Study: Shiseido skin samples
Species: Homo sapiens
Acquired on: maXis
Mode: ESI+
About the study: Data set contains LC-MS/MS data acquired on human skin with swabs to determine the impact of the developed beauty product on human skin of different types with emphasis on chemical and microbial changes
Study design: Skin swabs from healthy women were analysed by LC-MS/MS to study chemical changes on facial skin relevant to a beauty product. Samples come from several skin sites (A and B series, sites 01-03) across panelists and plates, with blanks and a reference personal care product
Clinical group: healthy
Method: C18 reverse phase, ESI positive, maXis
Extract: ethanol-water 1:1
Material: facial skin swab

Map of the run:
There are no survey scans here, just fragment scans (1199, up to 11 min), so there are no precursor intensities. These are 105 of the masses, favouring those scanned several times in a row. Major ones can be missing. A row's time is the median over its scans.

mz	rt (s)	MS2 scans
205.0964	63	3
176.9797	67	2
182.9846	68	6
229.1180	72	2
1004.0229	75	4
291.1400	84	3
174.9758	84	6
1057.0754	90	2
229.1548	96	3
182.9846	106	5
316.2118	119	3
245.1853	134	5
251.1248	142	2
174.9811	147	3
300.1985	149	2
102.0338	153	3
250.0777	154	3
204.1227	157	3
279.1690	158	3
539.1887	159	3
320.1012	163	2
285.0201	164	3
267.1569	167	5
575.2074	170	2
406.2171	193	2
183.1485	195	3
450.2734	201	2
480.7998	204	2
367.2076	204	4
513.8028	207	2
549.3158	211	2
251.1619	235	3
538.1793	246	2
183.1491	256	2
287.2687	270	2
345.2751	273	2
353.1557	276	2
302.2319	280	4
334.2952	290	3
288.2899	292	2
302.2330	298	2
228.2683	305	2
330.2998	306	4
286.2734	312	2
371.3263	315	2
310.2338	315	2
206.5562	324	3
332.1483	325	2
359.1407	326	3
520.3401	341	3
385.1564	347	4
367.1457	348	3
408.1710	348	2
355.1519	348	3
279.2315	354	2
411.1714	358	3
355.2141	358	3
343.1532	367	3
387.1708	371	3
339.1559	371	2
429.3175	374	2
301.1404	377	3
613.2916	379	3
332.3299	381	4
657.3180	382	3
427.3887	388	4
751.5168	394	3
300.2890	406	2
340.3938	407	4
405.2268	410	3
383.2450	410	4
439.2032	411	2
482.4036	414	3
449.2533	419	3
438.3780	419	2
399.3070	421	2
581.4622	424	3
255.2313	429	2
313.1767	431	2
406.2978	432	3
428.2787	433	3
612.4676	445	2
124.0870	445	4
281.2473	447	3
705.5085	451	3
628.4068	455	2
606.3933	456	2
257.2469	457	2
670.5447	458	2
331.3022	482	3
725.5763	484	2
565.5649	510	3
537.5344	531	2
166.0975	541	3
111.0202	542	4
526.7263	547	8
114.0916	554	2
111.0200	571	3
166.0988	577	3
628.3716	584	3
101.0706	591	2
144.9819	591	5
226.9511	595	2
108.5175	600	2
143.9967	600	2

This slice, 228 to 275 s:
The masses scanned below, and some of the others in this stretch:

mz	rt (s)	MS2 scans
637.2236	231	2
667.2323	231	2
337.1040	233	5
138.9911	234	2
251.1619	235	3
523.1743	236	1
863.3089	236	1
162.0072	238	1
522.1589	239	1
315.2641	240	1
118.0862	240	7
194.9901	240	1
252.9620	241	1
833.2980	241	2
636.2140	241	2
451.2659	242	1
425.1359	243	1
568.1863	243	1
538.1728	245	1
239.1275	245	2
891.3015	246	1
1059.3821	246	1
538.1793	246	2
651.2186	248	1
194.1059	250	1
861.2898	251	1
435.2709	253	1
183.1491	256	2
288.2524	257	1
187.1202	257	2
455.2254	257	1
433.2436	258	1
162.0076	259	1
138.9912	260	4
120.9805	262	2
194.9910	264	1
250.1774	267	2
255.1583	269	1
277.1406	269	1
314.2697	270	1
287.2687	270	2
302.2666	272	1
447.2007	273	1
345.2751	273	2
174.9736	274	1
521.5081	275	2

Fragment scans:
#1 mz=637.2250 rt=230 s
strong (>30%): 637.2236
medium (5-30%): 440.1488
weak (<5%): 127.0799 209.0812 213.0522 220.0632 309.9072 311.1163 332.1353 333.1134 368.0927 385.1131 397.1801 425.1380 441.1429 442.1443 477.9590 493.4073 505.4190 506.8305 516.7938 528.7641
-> Best ion formula, uncertain: C32H38NaO12+. A better scan would help confirm this. Confidence 0.68.
Structure candidates for C32H38O12 [M+Na]+, most likely first: buddlenol C, COc1cc(C(O)C(CO)Oc2c(OC)cc(C3OCC4C(c5cc(OC)c(O)c(OC)c5)OCC34)cc2OC)ccc1O, p=0.09; COc1ccc(C(O)C(CO)Oc2c(OC)cc(C3OCC4C(c5cc(OC)c(O)c(OC)c5)OCC34)cc2OC)cc1O, p=0.04; COc1cc(C(O)C(CO)Oc2c(OC)cc(C3OC(c4cc(OC)c(O)c(OC)c4)C4COCC34)cc2OC)ccc1O, p=0.04; COc1cc(C(O)C(OC)Oc2c(OC)cc(C3OCC4C(c5cc(OC)c(O)c(OC)c5)OCC34)cc2OC)ccc1O, p=0.03; none of these, p=0.80
Fragment ions: 209.0812: C11H13O4+; 213.0522: C11H10NaO3+; 311.1163: C15H19O7+; 637.2236: C32H38NaO12+ precursor

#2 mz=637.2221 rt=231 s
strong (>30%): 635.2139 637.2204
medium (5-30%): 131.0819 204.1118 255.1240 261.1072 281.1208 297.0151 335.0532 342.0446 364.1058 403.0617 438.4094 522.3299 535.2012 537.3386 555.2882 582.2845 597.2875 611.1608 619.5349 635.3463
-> Best ion formula, uncertain: C32H38NaO12+. A better scan would help confirm this.

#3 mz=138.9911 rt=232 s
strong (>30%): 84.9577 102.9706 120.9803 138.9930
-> Probably not a sample metabolite as such: calcium adduct ion, CaCH7O5+. Confidence 0.79.

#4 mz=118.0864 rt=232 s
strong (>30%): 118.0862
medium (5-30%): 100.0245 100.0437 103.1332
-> Best ion formula, uncertain: C5H12NO2+.

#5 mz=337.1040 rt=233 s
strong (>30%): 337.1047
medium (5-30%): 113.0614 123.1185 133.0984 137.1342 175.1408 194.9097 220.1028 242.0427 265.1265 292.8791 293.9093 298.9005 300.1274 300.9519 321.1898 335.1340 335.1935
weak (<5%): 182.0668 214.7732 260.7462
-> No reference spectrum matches. No confident formula. By mass alone: 137.1342 C10H17+, 123.1185 C9H15+, 113.0614 C6H9O2+.

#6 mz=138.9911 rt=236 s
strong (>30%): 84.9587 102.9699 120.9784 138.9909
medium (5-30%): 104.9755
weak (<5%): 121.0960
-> Probably not a sample metabolite as such: calcium adduct ion, CaCH7O5+. Confidence 0.79.

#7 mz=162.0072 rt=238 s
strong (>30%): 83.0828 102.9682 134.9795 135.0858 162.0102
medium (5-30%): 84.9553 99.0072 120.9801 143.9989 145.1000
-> Reads as inorganic or metal-containing ion. A better scan would help confirm this. Confidence 0.73.

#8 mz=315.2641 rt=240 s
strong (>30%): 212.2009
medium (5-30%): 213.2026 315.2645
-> [M+H]+ of C17H34N2O3; best candidate, uncertain: 2-[3-(decanoylamino)propyl-dimethylazaniumyl]acetate, CCCCCCCCCC(=O)NCCC[N+](C)(C)CC(=O)[O-]. Confidence 0.68.
Structure candidates for C17H34N2O3 [M+H]+, most likely first: 2-[3-(decanoylamino)propyl-dimethylazaniumyl]acetate, CCCCCCCCCC(=O)NCCC[N+](C)(C)CC(=O)[O-], p=0.68; none of these, p=0.32
Fragment ions: 212.2009: C13H26NO+; 315.2645: C17H35N2O3+ precursor

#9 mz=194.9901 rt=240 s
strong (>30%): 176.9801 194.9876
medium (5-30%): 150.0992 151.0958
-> Best ion formula, uncertain: C6H4NaO6+. Confidence 0.54.
Structure candidates for C6H4O6 [M+Na]+, most likely first: Tetrahydroxyquinone, O=C1C(O)=C(O)C(=O)C(O)=C1O, p=0.28; none of these, p=0.72

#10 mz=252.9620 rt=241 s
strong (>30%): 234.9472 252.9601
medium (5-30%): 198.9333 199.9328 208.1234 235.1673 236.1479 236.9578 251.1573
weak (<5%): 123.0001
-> Reads as inorganic or metal-containing ion. A better scan would help confirm this. Confidence 0.75.

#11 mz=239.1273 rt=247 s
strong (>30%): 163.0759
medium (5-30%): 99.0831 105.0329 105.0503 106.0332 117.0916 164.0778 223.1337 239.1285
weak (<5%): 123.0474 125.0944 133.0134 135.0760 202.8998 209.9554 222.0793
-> Likely formula C13H18O4 ([M+H]+, ion C13H19O4+). Confidence 0.84. Likely class: Benzene and substituted derivatives. A better scan would help confirm this.
Structure candidates for C13H18O4 [M+H]+, most likely first: 1-(2-hydroxypropoxy)propan-2-yl benzoate, CC(O)COCC(C)OC(=O)c1ccccc1, p=0.29; 1-(1-hydroxypropan-2-yloxy)propan-2-yl benzoate, CC(CO)OCC(C)OC(=O)c1ccccc1, p=0.06; none of these, p=0.65
Fragment ions: 105.0329: C7H5O+; 117.0916: C6H13O2+; 163.0759: C10H11O2+ (C3H8O2 lost); 239.1285: C13H19O4+ precursor

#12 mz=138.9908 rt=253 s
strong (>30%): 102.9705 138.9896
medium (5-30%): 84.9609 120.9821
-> Probably not a sample metabolite as such: calcium adduct ion, CaCH7O5+. Confidence 0.79.

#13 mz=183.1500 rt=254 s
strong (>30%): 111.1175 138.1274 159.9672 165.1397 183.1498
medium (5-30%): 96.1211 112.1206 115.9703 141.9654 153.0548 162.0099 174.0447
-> Best ion formula, uncertain: C10H19N2O+. Confidence 0.51.
Structure candidates for C10H18N2O [M+H]+, most likely first: 3,3-dimethyl-1,4,4a,5,6,7,8,8a-octahydroquinoxalin-2-one, CC1(C)NC2CCCCC2NC1=O, p=0.12; none of these, p=0.88
Fragment ions: 111.1175: C8H15+ (C2H4N2O lost); 138.1274: C9H16N+ (CH3NO lost); 165.1397: C10H17N2+ (H2O lost); 183.1498: C10H19N2O+ precursor

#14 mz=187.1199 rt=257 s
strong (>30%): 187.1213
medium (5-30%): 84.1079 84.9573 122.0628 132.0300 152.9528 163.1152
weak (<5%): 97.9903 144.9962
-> Composition C10H16N2Na+; not identified further. This ion alone may not settle the call.

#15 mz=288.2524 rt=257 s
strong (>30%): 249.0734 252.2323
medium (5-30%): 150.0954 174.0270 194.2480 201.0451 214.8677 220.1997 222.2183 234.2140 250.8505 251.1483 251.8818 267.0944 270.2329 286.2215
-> Best ion formula, uncertain: C16H34NO3+. A better scan would help confirm this. Some main peaks are unassigned, so the spectrum may be mixed.

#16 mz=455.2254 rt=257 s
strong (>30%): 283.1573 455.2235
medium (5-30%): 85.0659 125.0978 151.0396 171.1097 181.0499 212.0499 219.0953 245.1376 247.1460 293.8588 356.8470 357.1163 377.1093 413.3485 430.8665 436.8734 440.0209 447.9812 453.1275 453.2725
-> Composition C21H36NaO9+; not identified further. This ion alone may not settle the call.

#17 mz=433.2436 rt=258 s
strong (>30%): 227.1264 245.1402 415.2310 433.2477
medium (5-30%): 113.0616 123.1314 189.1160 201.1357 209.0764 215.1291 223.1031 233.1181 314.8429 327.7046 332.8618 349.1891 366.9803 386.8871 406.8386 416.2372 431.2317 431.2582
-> Composition C21H37O9+; not identified further. A better scan would help confirm this.

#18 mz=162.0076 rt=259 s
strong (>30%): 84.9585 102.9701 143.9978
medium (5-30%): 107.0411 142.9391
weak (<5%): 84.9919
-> Reads as inorganic or metal-containing ion. Confidence 0.80.

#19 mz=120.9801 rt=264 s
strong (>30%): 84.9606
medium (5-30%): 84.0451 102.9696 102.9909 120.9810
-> Probably not a sample metabolite as such: calcium adduct ion, CaCH5O4+. A better scan would help confirm this. Confidence 0.78.

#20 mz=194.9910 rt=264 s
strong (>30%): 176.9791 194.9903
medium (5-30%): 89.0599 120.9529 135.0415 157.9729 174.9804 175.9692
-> Best ion formula, uncertain: C6H4NaO6+. A better scan would help confirm this.

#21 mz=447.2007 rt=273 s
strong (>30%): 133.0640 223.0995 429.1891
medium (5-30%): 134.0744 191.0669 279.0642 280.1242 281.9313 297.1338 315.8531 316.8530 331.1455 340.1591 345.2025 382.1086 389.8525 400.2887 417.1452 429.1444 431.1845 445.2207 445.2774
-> Best ion formula, uncertain: C24H31O8+. Some main peaks are unassigned, so the spectrum may be mixed.

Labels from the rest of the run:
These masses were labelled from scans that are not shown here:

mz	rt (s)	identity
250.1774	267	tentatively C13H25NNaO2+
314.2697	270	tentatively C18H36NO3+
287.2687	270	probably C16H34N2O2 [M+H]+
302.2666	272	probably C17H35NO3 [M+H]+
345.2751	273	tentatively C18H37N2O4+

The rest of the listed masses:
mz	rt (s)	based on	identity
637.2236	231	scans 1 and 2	tentatively C32H38NaO12+
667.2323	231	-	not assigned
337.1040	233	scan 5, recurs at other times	not assigned (perhaps background, or a peak's tail)
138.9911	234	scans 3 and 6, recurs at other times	probably a calcium adduct ion (perhaps background, or a peak's tail)
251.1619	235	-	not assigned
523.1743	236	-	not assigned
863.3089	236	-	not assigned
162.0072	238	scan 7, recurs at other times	probably an inorganic or metal-containing ion (perhaps background, or a peak's tail)
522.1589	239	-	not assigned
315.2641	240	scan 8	tentatively 2-[3-(decanoylamino)propyl-dimethylazaniumyl]acetate, C17H34N2O3 [M+H]+, usually a lab contaminant
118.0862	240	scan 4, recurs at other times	tentatively C5H12NO2+ (perhaps background, or a peak's tail)
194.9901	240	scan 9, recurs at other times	tentatively C6H4NaO6+ (perhaps background, or a peak's tail)
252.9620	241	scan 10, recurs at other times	probably an inorganic or metal-containing ion (perhaps background, or a peak's tail)
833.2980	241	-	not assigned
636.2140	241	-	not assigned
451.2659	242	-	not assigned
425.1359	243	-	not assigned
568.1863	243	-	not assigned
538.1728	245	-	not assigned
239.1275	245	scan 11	probably C13H18O4 [M+H]+
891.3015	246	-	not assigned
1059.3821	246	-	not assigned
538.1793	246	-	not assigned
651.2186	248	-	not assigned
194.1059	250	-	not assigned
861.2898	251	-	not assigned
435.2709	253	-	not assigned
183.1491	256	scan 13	tentatively C10H19N2O+
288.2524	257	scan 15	tentatively C16H34NO3+ (the spectrum may be mixed)
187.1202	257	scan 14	probably C10H16N2Na+
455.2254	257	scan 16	probably C21H36NaO9+
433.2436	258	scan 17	probably C21H37O9+
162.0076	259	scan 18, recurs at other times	probably an inorganic or metal-containing ion (perhaps background, or a peak's tail)
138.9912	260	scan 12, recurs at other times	probably a calcium adduct ion (perhaps background, or a peak's tail)
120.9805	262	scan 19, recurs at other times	probably a calcium adduct ion (perhaps background, or a peak's tail)
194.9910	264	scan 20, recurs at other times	tentatively C6H4NaO6+ (perhaps background, or a peak's tail)
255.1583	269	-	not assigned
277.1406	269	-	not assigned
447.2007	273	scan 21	tentatively C24H31O8+ (the spectrum may be mixed)
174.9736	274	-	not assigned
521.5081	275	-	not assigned